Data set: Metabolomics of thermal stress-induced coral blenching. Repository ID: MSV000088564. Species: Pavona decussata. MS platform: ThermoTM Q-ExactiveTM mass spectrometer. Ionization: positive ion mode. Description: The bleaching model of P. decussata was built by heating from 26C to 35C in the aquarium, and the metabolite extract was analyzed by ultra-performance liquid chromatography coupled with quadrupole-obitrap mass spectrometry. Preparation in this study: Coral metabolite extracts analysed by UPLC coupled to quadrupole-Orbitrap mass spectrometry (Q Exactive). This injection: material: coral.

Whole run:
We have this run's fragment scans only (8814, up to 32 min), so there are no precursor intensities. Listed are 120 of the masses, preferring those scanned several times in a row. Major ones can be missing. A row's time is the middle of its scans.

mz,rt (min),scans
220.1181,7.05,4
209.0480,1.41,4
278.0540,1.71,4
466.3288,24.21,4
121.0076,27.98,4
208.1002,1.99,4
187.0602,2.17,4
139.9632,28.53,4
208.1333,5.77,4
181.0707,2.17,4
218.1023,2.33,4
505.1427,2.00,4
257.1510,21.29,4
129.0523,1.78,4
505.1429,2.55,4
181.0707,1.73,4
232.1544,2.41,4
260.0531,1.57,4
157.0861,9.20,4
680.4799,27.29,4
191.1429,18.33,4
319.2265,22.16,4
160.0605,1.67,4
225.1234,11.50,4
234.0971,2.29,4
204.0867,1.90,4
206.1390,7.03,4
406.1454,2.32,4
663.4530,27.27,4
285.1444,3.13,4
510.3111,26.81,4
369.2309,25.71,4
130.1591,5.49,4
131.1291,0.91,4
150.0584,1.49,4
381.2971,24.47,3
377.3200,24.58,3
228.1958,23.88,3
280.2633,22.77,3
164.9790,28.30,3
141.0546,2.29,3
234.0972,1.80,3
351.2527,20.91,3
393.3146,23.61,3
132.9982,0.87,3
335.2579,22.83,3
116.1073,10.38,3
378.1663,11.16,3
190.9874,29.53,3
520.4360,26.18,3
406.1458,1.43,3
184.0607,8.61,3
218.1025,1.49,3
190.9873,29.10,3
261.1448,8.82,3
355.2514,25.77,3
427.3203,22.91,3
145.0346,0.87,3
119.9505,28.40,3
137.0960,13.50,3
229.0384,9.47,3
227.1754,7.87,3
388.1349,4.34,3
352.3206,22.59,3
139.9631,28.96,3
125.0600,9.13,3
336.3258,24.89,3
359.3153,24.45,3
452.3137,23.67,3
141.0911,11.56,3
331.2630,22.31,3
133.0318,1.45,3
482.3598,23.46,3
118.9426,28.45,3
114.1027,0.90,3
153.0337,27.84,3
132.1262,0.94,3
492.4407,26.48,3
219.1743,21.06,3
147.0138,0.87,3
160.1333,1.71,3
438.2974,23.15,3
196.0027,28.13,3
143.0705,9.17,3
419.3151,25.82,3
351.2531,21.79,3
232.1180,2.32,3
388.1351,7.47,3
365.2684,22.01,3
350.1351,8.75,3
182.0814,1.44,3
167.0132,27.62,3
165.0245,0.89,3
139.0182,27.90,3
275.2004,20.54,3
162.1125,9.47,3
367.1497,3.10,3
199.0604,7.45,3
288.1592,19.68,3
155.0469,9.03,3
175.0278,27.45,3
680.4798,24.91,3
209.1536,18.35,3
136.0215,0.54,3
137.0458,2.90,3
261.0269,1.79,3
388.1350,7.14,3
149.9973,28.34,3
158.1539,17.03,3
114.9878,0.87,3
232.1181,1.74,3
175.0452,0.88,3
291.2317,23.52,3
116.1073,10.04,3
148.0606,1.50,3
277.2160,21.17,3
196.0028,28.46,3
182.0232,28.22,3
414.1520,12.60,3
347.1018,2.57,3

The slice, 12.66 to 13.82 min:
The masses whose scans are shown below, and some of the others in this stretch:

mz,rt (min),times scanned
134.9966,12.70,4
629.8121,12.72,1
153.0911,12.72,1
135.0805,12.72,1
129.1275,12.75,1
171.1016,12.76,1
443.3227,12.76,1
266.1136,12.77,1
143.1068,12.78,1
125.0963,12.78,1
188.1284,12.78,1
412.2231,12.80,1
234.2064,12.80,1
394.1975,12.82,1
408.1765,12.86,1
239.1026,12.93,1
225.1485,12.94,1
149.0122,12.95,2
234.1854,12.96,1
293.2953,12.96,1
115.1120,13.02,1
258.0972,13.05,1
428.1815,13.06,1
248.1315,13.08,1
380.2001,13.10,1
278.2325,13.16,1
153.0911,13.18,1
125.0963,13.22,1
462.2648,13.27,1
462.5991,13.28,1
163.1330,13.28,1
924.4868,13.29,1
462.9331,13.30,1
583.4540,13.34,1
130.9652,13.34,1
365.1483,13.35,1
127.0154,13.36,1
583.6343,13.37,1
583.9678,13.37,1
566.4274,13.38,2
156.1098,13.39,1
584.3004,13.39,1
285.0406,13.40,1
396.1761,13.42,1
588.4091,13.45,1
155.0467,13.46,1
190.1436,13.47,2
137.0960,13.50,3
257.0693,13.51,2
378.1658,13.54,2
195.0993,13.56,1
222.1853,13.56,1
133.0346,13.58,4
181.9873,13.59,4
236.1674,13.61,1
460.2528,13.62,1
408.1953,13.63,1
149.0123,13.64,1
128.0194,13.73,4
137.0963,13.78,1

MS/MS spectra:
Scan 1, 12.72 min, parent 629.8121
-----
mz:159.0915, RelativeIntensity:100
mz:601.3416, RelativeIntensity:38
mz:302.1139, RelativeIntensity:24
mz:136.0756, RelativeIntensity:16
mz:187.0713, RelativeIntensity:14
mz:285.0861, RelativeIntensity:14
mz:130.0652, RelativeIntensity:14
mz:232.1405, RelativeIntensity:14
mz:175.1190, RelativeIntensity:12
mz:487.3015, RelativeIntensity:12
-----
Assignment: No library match. No formula scored well. By mass alone: 159.0915 C10H11N2+, 136.0756 C8H10NO+, 130.0652 C9H8N+. Commonly read as 159.0915 (tryptophan immonium), 136.0756 (tyrosine immonium), though other structures fit.

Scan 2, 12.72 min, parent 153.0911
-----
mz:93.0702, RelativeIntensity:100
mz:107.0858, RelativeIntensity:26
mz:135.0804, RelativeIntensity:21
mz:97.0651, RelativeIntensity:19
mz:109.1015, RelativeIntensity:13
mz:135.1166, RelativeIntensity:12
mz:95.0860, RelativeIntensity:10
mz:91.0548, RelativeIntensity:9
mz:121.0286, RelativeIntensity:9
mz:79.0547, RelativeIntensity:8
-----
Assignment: The ion is C9H13O2+.
Fragment ions: m/z 79.0547 C6H7+ (loss of C3H6O2); m/z 91.0548 C7H7+ (loss of C2H6O2); m/z 93.0702 C7H9+ (loss of C2H4O2); m/z 95.0860 C7H11+ (loss of C2H2O2); m/z 97.0651 C6H9O+ (loss of C3H4O); m/z 107.0858 C8H11+ (loss of CH2O2); m/z 109.1015 C8H13+ (loss of CO2); m/z 135.0804 C9H11O+ (loss of H2O)

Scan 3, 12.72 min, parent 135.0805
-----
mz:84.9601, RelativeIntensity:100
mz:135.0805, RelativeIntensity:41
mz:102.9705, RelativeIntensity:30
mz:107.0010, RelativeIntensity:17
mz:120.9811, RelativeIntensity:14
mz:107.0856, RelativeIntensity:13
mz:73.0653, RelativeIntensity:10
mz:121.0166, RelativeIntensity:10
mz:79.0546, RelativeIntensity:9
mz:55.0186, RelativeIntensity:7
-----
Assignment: Best ion formula, uncertain: C9H11O+. This scan alone may not settle the call. Much of the strong signal is not assigned to this ion.

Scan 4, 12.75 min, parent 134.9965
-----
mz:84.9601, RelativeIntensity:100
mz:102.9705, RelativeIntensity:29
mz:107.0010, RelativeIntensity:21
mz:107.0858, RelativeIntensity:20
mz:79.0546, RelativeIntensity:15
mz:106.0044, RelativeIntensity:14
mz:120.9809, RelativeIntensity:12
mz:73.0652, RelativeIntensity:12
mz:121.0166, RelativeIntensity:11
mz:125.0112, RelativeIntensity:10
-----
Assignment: Reads as metal adduct ion.

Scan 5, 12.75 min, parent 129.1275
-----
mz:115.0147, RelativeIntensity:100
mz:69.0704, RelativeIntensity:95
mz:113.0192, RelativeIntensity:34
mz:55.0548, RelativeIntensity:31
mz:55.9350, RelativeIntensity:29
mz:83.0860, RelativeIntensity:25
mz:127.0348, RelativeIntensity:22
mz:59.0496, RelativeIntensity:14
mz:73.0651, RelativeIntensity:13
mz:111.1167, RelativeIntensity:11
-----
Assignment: Likely formula C8H16O ([M+H]+, ion C8H17O+).
Structure candidates for C8H16O [M+H]+, most likely first: 1-Octen-3-ol, C=CC(O)CCCCC, p=44%; not listed, p=56%
Fragment ions: m/z 55.0548 C4H7+ (loss of C4H10O); m/z 59.0496 C3H7O+ (loss of C5H10); m/z 69.0704 C5H9+ (loss of C3H8O); m/z 73.0651 C4H9O+ (loss of C4H8); m/z 83.0860 C6H11+ (loss of C2H6O); m/z 111.1167 C8H15+ (loss of H2O)

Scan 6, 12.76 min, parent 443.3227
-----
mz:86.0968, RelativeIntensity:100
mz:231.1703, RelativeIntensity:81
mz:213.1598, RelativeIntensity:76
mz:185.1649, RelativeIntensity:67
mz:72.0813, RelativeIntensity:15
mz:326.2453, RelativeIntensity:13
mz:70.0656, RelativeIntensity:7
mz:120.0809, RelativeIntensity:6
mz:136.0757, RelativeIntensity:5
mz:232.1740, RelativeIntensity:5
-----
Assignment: Likely formula C22H42N4O5 ([M+H]+, ion C22H43N4O5+). Class: Polypeptides.
Structure candidates for C22H42N4O5 [M+H]+, most likely first: CC(C)CC(NC(=O)C(NC(=O)C(CC(C)C)NC(=O)C(N)C(C)C)C(C)C)C(=O)O, p=11%; not listed, p=89%
Fragment ions: m/z 70.0656 C4H8N+; m/z 72.0813 C4H10N+; m/z 86.0968 C5H12N+; m/z 120.0809 C8H10N+; m/z 136.0757 C8H10NO+; m/z 185.1649 C10H21N2O+; m/z 213.1598 C11H21N2O2+; m/z 231.1703 C11H23N2O3+; m/z 326.2453 C17H32N3O3+

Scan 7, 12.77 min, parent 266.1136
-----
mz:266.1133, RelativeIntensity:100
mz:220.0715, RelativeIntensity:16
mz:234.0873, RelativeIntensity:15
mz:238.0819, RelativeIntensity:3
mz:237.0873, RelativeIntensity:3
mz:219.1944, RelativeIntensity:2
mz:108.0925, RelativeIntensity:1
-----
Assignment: Level 4: C12H15N3O4 | [M+H]+.
Fragment ions: m/z 220.0715 C10H10N3O3+ (loss of C2H6O); m/z 234.0873 C11H12N3O3+ (loss of CH4O); m/z 237.0873 C11H13N2O4+ (loss of CH3N); m/z 238.0819 C10H12N3O4+ (loss of C2H4); m/z 266.1133 C12H16N3O4+ precursor

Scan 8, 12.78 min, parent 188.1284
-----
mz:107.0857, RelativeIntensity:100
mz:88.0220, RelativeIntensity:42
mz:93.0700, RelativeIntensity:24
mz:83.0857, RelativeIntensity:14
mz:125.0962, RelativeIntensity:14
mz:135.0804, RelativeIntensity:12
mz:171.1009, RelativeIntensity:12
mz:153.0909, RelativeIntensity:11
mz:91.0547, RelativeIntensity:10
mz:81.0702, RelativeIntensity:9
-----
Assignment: Likely formula C9H14O3 ([M+NH4]+, ion C9H18NO3+).
Fragment ions: m/z 81.0702 C6H9+; m/z 83.0857 C6H11+; m/z 91.0547 C7H7+; m/z 93.0700 C7H9+; m/z 107.0857 C8H11+; m/z 125.0962 C8H13O+ (loss of CH5NO2); m/z 135.0804 C9H11O+ (loss of 2 H2O + NH3); m/z 153.0909 C9H13O2+ (loss of H2O + NH3)

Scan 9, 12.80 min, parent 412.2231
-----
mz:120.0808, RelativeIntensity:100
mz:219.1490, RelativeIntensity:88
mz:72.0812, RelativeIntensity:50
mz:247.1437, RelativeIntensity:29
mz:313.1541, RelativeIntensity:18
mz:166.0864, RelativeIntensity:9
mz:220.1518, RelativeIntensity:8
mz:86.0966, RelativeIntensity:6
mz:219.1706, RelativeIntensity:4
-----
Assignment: Likely formula C23H29N3O4 ([M+H]+, ion C23H30N3O4+).
Fragment ions: m/z 72.0812 C4H10N+; m/z 86.0966 C5H12N+; m/z 120.0808 C8H10N+; m/z 166.0864 C9H12NO2+; m/z 219.1490 C13H19N2O+; m/z 219.1706 C10H23N2O3+; m/z 247.1437 C14H19N2O2+; m/z 313.1541 C18H21N2O3+ (loss of C5H9NO)

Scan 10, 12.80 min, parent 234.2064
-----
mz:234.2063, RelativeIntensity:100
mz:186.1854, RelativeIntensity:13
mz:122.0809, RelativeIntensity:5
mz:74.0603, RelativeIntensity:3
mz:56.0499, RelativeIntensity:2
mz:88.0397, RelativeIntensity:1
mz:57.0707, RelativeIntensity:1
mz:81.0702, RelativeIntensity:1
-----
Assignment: The ion is C12H28NO3+. Class: Organonitrogen compounds.
Fragment ions: m/z 56.0499 C3H6N+; m/z 57.0707 C4H9+; m/z 74.0603 C3H8NO+; m/z 81.0702 C6H9+; m/z 88.0397 C3H6NO2+; m/z 122.0809 C4H12NO3+; m/z 186.1854 C11H24NO+ (loss of CH4O2); m/z 234.2063 C12H28NO3+ precursor

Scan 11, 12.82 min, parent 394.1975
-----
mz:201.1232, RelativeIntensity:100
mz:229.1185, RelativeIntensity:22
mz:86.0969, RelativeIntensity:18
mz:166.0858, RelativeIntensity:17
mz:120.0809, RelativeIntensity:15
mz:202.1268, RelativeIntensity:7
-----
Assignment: [M+H]+ of C19H27N3O6; a weak lead is Asp-Ile-Phe, CCC(C)C(NC(=O)C(N)CC(=O)O)C(=O)NC(Cc1ccccc1)C(=O)O or something close to it.
Fragment ions: m/z 86.0969 C5H12N+; m/z 120.0809 C8H10N+; m/z 166.0858 C9H12NO2+; m/z 201.1232 C9H17N2O3+; m/z 229.1185 C10H17N2O4+

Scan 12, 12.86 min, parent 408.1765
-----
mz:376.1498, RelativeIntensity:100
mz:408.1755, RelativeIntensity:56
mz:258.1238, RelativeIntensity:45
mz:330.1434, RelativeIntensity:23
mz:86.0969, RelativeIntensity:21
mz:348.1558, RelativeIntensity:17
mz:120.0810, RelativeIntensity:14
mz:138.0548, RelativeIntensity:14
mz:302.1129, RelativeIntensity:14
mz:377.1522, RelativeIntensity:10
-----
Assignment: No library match. No formula scored well. Losses from the precursor: C2H4O2 to 348.1558. By mass alone: 138.0548 C7H8NO2+, 120.0810 C8H10N+, 86.0969 C5H12N+. Commonly read as 86.0969 (leucine or isoleucine immonium), though other structures fit.

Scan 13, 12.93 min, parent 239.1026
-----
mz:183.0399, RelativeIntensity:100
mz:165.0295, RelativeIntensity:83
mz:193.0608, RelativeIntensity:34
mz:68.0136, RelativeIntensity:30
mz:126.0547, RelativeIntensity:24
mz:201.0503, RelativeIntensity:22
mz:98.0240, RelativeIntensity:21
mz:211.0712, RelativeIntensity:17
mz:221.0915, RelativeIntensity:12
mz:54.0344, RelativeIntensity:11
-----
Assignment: Tentatively diethyl 2,4-dicyanopentanedioate, CCOC(=O)C(C#N)CC(C#N)C(=O)OCC (C11H14N2O4, [M+H]+). Class: Carboxylic acids and derivatives.
Structure candidates for C11H14N2O4 [M+H]+, most likely first: diethyl 2,4-dicyanopentanedioate, CCOC(=O)C(C#N)CC(C#N)C(=O)OCC, p=63%; not listed, p=37%
Fragment ions: m/z 54.0344 C3H4N+; m/z 68.0136 C3H2NO+; m/z 98.0240 C4H4NO2+; m/z 126.0547 C6H8NO2+; m/z 165.0295 C7H5N2O3+ (loss of C4H10O); m/z 183.0399 C7H7N2O4+ (loss of C4H8); m/z 193.0608 C9H9N2O3+ (loss of C2H6O); m/z 211.0712 C9H11N2O4+ (loss of C2H4); m/z 221.0915 C11H13N2O3+ (loss of H2O)

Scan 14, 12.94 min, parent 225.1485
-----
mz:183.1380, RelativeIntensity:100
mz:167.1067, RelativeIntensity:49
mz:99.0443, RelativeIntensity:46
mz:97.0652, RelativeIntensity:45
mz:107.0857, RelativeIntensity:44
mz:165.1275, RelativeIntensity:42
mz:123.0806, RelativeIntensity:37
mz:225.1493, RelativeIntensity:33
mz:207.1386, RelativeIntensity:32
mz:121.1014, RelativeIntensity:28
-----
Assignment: The ion is C13H21O3+.
Fragment ions: m/z 97.0652 C6H9O+; m/z 99.0443 C5H7O2+; m/z 107.0857 C8H11+; m/z 121.1014 C9H13+; m/z 123.0806 C8H11O+; m/z 165.1275 C11H17O+ (loss of C2H4O2); m/z 167.1067 C10H15O2+ (loss of C3H6O); m/z 183.1380 C11H19O2+ (loss of C2H2O); m/z 207.1386 C13H19O2+ (loss of H2O); m/z 225.1493 C13H21O3+ precursor

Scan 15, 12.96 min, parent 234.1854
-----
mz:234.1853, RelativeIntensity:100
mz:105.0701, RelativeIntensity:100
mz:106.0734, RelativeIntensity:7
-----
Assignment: The ion is C15H24NO+.
Fragment ions: m/z 105.0701 C8H9+; m/z 234.1853 C15H24NO+ precursor

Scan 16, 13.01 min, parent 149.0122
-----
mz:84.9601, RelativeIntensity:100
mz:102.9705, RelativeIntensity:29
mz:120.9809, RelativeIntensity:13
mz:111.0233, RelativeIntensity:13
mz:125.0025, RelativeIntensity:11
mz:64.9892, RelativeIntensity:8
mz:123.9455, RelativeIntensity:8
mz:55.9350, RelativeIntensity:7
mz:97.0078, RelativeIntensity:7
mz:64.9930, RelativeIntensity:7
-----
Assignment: Probably not a sample metabolite as such: calcium adduct ion, CaC3H9O4+.

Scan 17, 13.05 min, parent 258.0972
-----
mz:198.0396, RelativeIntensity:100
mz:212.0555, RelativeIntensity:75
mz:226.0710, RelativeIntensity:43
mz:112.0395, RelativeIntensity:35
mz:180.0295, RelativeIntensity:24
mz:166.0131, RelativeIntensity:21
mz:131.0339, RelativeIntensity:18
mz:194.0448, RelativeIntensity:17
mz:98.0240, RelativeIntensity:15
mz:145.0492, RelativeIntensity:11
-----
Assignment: Likely formula C11H15NO6 ([M+H]+, ion C11H16NO6+).
Fragment ions: m/z 98.0240 C4H4NO2+; m/z 112.0395 C5H6NO2+; m/z 131.0339 C5H7O4+; m/z 145.0492 C6H9O4+; m/z 180.0295 C8H6NO4+; m/z 194.0448 C9H8NO4+; m/z 198.0396 C8H8NO5+ (loss of C3H8O); m/z 212.0555 C9H10NO5+ (loss of C2H6O); m/z 226.0710 C10H12NO5+ (loss of CH4O)

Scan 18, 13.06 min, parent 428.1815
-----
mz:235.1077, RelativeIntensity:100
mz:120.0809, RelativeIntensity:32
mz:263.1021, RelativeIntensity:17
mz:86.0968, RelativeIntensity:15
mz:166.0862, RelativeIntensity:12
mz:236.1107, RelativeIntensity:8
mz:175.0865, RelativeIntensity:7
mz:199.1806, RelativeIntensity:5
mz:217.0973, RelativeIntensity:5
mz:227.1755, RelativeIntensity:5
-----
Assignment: Likely Asp-Phe-Phe, NC(CC(=O)O)C(=O)NC(Cc1ccccc1)C(=O)NC(Cc1ccccc1)C(=O)O or a close isomer (C22H25N3O6, [M+H]+).
Fragment ions: m/z 86.0968 C5H12N+; m/z 120.0809 C8H10N+; m/z 166.0862 C9H12NO2+; m/z 175.0865 C10H11N2O+; m/z 217.0973 C12H13N2O2+; m/z 235.1077 C12H15N2O3+; m/z 263.1021 C13H15N2O4+

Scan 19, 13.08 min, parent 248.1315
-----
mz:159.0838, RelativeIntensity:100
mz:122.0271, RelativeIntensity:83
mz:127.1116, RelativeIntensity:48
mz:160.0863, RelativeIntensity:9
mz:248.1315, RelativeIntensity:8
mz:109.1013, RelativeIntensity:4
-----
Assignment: Likely formula C11H21NO3S ([M+H]+, ion C11H22NO3S+). Class: Carboxylic acids and derivatives.
Structure candidates for C11H21NO3S [M+H]+, most likely first: CCCCCC(=O)CCSCC(N)C(=O)O (in silico), p=10%; not listed, p=90%
Fragment ions: m/z 109.1013 C8H13+; m/z 122.0271 C3H8NO2S+; m/z 127.1116 C8H15O+; m/z 159.0838 C8H15OS+ (loss of C3H7NO2); m/z 248.1315 C11H22NO3S+ precursor

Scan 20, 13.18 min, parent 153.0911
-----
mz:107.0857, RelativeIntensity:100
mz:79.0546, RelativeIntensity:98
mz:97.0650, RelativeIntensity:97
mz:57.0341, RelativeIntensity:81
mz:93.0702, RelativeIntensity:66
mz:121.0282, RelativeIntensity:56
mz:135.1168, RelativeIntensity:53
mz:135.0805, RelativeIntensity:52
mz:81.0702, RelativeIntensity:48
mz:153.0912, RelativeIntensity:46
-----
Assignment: Likely formula C9H12O2 ([M+H]+, ion C9H13O2+).
Structure candidates for C9H12O2 [M+H]+, most likely first: 2-Propenyl 2,4-hexadienoate, C=CCOC(=O)C=CC=CC, p=7%; [(2Z,4Z)-hepta-2,4,6-trienyl] acetate, C=CC=CC=CCOC(C)=O, p=4%; not listed, p=89%
Fragment ions: m/z 57.0341 C3H5O+ (loss of C6H8O); m/z 79.0546 C6H7+ (loss of C3H6O2); m/z 81.0702 C6H9+ (loss of C3H4O2); m/z 93.0702 C7H9+ (loss of C2H4O2); m/z 97.0650 C6H9O+ (loss of C3H4O); m/z 107.0857 C8H11+ (loss of CH2O2); m/z 135.0805 C9H11O+ (loss of H2O); m/z 153.0912 C9H13O2+ precursor

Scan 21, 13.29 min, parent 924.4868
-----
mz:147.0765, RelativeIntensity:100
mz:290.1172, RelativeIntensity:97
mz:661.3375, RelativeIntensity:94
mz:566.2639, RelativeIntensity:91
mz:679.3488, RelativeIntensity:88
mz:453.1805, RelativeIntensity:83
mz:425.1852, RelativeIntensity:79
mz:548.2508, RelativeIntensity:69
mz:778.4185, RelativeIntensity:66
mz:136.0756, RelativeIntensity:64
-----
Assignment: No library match. No formula scored well. By mass alone: 147.0765 C5H11N2O3+, 136.0756 C8H10NO+. Commonly read as 136.0756 (tyrosine immonium), though other structures fit.

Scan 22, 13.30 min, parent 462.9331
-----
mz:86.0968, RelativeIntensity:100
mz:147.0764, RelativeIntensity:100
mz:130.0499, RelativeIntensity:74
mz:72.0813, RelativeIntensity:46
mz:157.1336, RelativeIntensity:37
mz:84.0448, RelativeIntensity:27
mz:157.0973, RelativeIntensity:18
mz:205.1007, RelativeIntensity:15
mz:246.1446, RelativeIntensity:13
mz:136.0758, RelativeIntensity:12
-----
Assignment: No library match. No formula scored well. By mass alone: 157.1336 C8H17N2O+, 157.0973 C7H13N2O2+, 147.0764 C5H11N2O3+, 136.0758 C8H10NO+, 130.0499 C5H8NO3+, 86.0968 C5H12N+, 84.0448 C4H6NO+, 72.0813 C4H10N+. Commonly read as 86.0968 (leucine or isoleucine immonium), 84.0448 (glutamate or glutamine fragment), though other structures fit.

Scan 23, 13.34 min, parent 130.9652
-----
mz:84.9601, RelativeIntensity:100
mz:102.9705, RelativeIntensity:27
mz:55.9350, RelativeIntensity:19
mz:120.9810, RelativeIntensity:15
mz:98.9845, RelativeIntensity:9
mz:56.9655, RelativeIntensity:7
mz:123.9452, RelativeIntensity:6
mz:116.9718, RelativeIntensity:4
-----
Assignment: Reads as inorganic or metal-containing ion.

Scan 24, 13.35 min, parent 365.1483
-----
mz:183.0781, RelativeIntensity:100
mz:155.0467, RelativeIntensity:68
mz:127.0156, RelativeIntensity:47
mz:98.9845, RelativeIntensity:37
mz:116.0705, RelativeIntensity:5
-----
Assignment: The ion is C12H31O8P2+. Class: Organic phosphoric acids and derivatives.
Fragment ions: m/z 98.9845 H4O4P+; m/z 127.0156 C2H8O4P+; m/z 155.0467 C4H12O4P+; m/z 183.0781 C6H16O4P+

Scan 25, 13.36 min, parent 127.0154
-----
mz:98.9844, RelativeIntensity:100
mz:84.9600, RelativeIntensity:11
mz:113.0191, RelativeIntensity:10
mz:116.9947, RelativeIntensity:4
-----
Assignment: The ion is C2H8O4P+. May be an in-source fragment.
Fragment ions: m/z 98.9844 H4O4P+ (loss of C2H4)

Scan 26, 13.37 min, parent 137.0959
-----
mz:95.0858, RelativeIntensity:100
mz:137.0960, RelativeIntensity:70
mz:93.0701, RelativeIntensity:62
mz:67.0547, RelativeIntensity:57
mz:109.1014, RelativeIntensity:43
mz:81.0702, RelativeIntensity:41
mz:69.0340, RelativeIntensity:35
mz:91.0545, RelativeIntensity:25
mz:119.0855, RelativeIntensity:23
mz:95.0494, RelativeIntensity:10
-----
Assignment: The ion is C9H13O+.
Fragment ions: m/z 67.0547 C5H7+ (loss of C4H6O); m/z 69.0340 C4H5O+ (loss of C5H8); m/z 81.0702 C6H9+ (loss of C3H4O); m/z 91.0545 C7H7+ (loss of C2H6O); m/z 93.0701 C7H9+ (loss of C2H4O); m/z 95.0494 C6H7O+ (loss of C3H6); m/z 95.0858 C7H11+ (loss of C2H2O); m/z 109.1014 C8H13+ (loss of CO); m/z 119.0855 C9H11+ (loss of H2O); m/z 137.0960 C9H13O+ precursor

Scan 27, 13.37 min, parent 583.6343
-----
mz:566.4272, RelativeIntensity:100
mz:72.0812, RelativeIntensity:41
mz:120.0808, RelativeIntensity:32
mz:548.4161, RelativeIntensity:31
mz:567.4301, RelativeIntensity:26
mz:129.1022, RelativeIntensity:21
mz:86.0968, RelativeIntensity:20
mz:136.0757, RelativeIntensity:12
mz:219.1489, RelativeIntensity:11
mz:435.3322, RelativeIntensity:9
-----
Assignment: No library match. No formula scored well. By mass alone: 136.0757 C8H10NO+, 129.1022 C6H13N2O+, 120.0808 C8H10N+, 86.0968 C5H12N+, 72.0812 C4H10N+. Commonly read as 120.0808 (phenylalanine immonium), 86.0968 (leucine or isoleucine immonium), though other structures fit.

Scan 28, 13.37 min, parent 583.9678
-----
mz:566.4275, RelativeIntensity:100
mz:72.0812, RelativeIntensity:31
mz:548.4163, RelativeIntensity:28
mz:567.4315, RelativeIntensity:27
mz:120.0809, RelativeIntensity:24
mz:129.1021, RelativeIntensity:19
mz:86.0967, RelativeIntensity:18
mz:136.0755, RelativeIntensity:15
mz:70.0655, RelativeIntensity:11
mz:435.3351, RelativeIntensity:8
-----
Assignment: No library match. No formula scored well. By mass alone: 120.0809 C8H10N+, 86.0967 C5H12N+, 72.0812 C4H10N+, 70.0655 C4H8N+. Commonly read as 120.0809 (phenylalanine immonium), 86.0967 (leucine or isoleucine immonium), though other structures fit.

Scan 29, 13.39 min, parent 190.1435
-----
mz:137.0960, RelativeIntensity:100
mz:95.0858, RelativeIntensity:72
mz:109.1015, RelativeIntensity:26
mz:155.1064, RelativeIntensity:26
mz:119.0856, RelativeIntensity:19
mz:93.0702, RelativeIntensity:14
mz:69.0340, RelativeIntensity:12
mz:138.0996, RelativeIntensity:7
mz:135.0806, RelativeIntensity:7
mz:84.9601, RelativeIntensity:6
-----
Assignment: Likely formula C9H16O3 ([M+NH4]+, ion C9H20NO3+).
Fragment ions: m/z 69.0340 C4H5O+; m/z 93.0702 C7H9+; m/z 95.0858 C7H11+; m/z 109.1015 C8H13+; m/z 119.0856 C9H11+; m/z 137.0960 C9H13O+ (loss of 2 H2O + NH3); m/z 155.1064 C9H15O2+ (loss of H2O + NH3)

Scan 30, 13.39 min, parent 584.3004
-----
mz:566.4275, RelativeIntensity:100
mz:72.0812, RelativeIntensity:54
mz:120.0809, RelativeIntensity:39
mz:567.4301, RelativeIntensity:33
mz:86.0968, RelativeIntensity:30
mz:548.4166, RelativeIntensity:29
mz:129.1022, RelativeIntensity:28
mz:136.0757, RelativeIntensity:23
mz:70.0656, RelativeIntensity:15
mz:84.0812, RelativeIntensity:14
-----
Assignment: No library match. No formula scored well. By mass alone: 136.0757 C8H10NO+, 129.1022 C6H13N2O+, 120.0809 C8H10N+, 86.0968 C5H12N+, 84.0812 C5H10N+, 72.0812 C4H10N+, 70.0656 C4H8N+. Commonly read as 136.0757 (tyrosine immonium), 120.0809 (phenylalanine immonium), 86.0968 (leucine or isoleucine immonium), though other structures fit.

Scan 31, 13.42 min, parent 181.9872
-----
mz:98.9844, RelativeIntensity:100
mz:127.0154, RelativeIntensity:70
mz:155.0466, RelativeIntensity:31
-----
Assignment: Reads as inorganic or metal-containing ion. This scan alone may not settle the call.

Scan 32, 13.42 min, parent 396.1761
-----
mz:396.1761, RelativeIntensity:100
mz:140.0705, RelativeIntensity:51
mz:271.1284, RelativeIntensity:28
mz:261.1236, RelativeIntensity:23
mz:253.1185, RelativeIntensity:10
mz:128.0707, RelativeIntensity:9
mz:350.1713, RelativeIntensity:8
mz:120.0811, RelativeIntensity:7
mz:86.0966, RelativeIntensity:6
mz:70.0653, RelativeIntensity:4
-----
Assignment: The ion is C18H26N3O7+.
Fragment ions: m/z 70.0653 C4H8N+; m/z 86.0966 C5H12N+; m/z 120.0811 C8H10N+; m/z 128.0707 C6H10NO2+; m/z 140.0705 C7H10NO2+; m/z 253.1185 C12H17N2O4+; m/z 261.1236 C14H17N2O3+; m/z 271.1284 C12H19N2O5+; m/z 350.1713 C17H24N3O5+ (loss of CH2O2); m/z 396.1761 C18H26N3O7+ precursor

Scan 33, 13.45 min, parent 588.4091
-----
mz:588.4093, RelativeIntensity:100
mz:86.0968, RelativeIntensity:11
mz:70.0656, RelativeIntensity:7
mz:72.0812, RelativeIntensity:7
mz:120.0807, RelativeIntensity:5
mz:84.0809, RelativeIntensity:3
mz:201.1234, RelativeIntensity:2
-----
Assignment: Tentatively O=C1CCCCCNC(=O)CCCCCNC(=O)CCCCCNC(=O)CCCCCNC(=O)CCCCCN1 (C30H55N5O5, [M+Na]+). This ion alone may not settle the call.
Fragment ions: m/z 70.0656 C4H8N+; m/z 72.0812 C4H10N+; m/z 84.0809 C5H10N+; m/z 86.0968 C5H12N+; m/z 120.0807 C8H10N+; m/z 201.1234 C9H17N2O3+; m/z 588.4093 C30H55N5NaO5+ precursor

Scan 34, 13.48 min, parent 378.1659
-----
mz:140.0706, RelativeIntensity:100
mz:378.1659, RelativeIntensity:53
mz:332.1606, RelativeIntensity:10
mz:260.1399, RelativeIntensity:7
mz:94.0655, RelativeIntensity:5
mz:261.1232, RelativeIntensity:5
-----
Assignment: Likely formula C18H23N3O6 ([M+H]+, ion C18H24N3O6+).
Fragment ions: m/z 94.0655 C6H8N+; m/z 140.0706 C7H10NO2+; m/z 260.1399 C14H18N3O2+; m/z 261.1232 C14H17N2O3+; m/z 332.1606 C17H22N3O4+ (loss of CH2O2); m/z 378.1659 C18H24N3O6+ precursor

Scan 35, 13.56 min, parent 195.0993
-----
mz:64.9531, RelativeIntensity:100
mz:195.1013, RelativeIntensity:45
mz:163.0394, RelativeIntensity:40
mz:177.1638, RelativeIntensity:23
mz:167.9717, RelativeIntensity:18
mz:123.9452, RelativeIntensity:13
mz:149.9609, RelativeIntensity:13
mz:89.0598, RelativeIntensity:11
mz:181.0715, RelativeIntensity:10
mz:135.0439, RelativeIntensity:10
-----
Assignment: The ion is C9H16NaO3+. This ion alone may not settle the call. Much of the strong signal is not assigned to this ion.

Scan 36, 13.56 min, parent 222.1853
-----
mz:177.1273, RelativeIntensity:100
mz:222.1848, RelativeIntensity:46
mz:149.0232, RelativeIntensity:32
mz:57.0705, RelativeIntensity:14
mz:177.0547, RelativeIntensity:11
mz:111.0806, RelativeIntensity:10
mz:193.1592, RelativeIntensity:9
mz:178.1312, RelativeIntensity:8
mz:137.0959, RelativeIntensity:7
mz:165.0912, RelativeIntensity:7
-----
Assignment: The ion is C14H24NO+. Class: Benzene and substituted derivatives.
Fragment ions: m/z 57.0705 C4H9+; m/z 111.0806 C7H11O+; m/z 137.0959 C9H13O+ (loss of C5H11N); m/z 177.1273 C12H17O+ (loss of C2H7N); m/z 193.1592 C13H21O+ (loss of CH3N); m/z 222.1848 C14H24NO+ precursor

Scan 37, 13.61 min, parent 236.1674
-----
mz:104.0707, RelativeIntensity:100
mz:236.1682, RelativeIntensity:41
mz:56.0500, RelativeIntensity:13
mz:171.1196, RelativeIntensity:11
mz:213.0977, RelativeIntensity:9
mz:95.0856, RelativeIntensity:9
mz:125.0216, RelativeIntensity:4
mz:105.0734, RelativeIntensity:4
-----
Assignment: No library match. Ranked ion formulas (unconfirmed): C11H26NO2S+ 0.55. Top candidate: [M+H]+ of C11H25NO2S. Under C11H26NO2S+: fragment formulas: 171.1196 C10H19S+, 104.0707 C4H10NO2+, 95.0856 C7H11+, 56.0500 C3H6N+.

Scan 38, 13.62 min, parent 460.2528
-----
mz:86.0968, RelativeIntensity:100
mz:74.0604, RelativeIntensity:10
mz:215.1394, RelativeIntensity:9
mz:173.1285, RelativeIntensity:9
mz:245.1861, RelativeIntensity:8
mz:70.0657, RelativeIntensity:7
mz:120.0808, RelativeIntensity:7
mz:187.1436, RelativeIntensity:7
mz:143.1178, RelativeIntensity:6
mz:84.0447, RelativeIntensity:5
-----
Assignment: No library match. No formula scored well. By mass alone: 173.1285 C8H17N2O2+, 143.1178 C7H15N2O+, 120.0808 C8H10N+, 86.0968 C5H12N+, 74.0604 C3H8NO+, 70.0657 C4H8N+. Commonly read as 86.0968 (leucine or isoleucine immonium), though other structures fit.

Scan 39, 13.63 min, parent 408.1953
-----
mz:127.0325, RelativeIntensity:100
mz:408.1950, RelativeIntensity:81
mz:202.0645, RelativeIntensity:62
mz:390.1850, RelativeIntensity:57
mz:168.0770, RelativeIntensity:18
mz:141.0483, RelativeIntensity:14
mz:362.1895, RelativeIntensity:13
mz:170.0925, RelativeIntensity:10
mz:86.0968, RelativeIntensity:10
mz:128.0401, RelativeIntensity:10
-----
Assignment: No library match. Ranked ion formulas (unconfirmed): C20H30N3O4S+ 0.82. Top candidate: [M+H]+ of C20H29N3O4S. Under C20H30N3O4S+: assigned product ions: 390.1850 C20H28N3O3S+, 362.1895 C19H28N3O2S+, 202.0645 C7H12N3O2S+, 170.0925 C7H12N3O2+, 168.0770 C7H10N3O2+, 141.0483 C6H9N2S+, 127.0325 C5H7N2S+, 86.0968 C5H12N+. Losses from the precursor: H2O to 390.1850, CH2O2 to 362.1895.

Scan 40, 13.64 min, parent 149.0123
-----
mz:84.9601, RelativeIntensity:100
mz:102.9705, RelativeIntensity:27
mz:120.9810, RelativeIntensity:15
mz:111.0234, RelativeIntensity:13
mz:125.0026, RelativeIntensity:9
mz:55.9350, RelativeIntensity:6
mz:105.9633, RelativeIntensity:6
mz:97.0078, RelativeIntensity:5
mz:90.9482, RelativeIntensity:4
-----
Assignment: Probably not a sample metabolite as such: calcium adduct ion, CaC3H9O4+.

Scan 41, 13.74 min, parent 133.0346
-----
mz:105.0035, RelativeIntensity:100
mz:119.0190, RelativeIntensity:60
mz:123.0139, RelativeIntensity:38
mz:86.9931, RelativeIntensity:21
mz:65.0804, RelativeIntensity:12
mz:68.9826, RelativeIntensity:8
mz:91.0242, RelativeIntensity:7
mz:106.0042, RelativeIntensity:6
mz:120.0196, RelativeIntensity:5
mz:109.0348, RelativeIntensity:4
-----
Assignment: Probably not a sample metabolite as such: magnesium adduct ion, MgC3H9O4+.

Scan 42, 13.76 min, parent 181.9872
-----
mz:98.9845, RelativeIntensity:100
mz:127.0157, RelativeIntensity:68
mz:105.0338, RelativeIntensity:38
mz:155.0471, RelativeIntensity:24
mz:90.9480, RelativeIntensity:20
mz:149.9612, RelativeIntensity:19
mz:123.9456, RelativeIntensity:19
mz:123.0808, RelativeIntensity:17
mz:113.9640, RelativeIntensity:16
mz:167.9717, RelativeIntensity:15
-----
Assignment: Reads as inorganic or metal-containing ion.

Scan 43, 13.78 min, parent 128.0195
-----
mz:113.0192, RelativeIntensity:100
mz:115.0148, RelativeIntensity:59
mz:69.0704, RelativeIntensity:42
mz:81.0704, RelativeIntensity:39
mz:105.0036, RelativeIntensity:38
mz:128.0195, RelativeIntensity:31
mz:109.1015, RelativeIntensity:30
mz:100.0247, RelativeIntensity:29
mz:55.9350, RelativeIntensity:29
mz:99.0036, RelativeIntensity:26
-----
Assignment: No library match. No formula scored well. Losses from the precursor: CO to 100.0247.

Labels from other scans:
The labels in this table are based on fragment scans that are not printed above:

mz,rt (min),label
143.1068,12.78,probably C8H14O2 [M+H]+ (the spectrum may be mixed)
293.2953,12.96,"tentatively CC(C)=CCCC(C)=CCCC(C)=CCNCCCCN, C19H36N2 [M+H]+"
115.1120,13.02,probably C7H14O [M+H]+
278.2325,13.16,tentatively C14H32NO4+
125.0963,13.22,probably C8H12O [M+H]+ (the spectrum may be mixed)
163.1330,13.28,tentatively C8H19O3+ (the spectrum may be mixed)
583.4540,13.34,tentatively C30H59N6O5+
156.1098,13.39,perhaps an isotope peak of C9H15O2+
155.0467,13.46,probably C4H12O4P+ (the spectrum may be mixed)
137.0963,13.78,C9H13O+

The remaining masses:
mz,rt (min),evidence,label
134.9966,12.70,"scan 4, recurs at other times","probably a metal adduct ion (perhaps background, or a peak's tail)"
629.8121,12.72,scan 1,unknown
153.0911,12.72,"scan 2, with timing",probably [M+H-H2O]+ of the molecule that gives 188.1284 (C9H14O3)
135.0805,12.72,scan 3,tentatively C9H11O+ (the spectrum may be mixed)
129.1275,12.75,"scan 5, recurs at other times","probably C8H16O [M+H]+ (perhaps background, or a peak's tail)"
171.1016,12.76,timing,probably [M+H]+ of the molecule that gives 188.1284 (C9H14O3)
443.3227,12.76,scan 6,probably C22H42N4O5 [M+H]+
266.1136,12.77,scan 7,probably C12H15N3O4 [M+H]+
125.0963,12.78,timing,probably [M+H-H2O]+ of the molecule that gives 143.1068 (C8H14O2)
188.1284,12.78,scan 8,probably C9H14O3 [M+NH4]+
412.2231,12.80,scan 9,probably C23H29N3O4 [M+H]+
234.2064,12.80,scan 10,C12H28NO3+
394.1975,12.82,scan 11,"tentatively Asp-Ile-Phe or an isomer, C19H27N3O6 [M+H]+"
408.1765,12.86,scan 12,unknown
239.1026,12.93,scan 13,"tentatively diethyl 2,4-dicyanopentanedioate, C11H14N2O4 [M+H]+"
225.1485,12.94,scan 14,C13H21O3+
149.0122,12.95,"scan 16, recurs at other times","probably a calcium adduct ion (perhaps background, or a peak's tail)"
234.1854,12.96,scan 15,C15H24NO+
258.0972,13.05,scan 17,probably C11H15NO6 [M+H]+
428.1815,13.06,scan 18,"likely Asp-Phe-Phe or an isomer, C22H25N3O6 [M+H]+"
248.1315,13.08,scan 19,probably C11H21NO3S [M+H]+
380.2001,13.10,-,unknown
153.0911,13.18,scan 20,probably C9H12O2 [M+H]+
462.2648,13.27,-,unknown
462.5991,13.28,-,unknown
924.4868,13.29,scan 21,unknown
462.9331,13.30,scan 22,unknown
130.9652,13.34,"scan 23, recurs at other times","probably an inorganic or metal-containing ion (perhaps background, or a peak's tail)"
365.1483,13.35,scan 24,C12H31O8P2+
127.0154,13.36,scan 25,C2H8O4P+
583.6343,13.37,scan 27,unknown
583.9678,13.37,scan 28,unknown
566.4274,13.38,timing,"probably [M+H]+ of the molecule that gives 588.4091 (C30H55N5O5), usually a lab contaminant"
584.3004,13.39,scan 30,unknown
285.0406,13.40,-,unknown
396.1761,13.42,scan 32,C18H26N3O7+
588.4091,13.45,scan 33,"tentatively O=C1CCCCCNC(=O)CCCCCNC(=O)CCCCCNC(=O)CCCCCNC(=O)CCCCCN1, C30H55N5O5 [M+Na]+, usually a lab contaminant"
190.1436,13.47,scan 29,probably C9H16O3 [M+NH4]+
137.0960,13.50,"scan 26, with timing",probably [M+H-2H2O]+ of the molecule that gives 190.1436 (C9H16O3)
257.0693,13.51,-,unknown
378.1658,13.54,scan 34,probably C18H23N3O6 [M+H]+
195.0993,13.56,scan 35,probably C9H16NaO3+ (the spectrum may be mixed)
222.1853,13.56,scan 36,C14H24NO+
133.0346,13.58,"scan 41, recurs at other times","probably a magnesium adduct ion (perhaps background, or a peak's tail)"
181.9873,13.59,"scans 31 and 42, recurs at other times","probably an inorganic or metal-containing ion (perhaps background, or a peak's tail)"
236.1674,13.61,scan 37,unknown
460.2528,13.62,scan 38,unknown
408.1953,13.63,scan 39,unknown
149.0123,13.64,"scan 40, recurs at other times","probably a calcium adduct ion (perhaps background, or a peak's tail)"
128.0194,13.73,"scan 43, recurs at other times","unknown (perhaps background, or a peak's tail)"

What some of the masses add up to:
- At 12.78 min, 2 masses probably come from one molecule, C8H14O2: 143.1068 [M+H]+ and 125.0963 [M+H-H2O]+.
- At 12.78 min, 3 masses probably come from one molecule, C9H14O3: 188.1284 [M+NH4]+, 171.1016 [M+H]+ and 153.0911 [M+H-H2O]+.
- At 13.45 min, 2 masses probably come from one molecule, tentatively O=C1CCCCCNC(=O)CCCCCNC(=O)CCCCCNC(=O)CCCCCNC(=O)CCCCCN1 (C30H55N5O5), usually a lab contaminant: 588.4091 [M+Na]+ and 566.4274 [M+H]+.
- At 13.47 min, 2 masses probably come from one molecule, C9H16O3: 190.1436 [M+NH4]+ and 137.0960 [M+H-2H2O]+.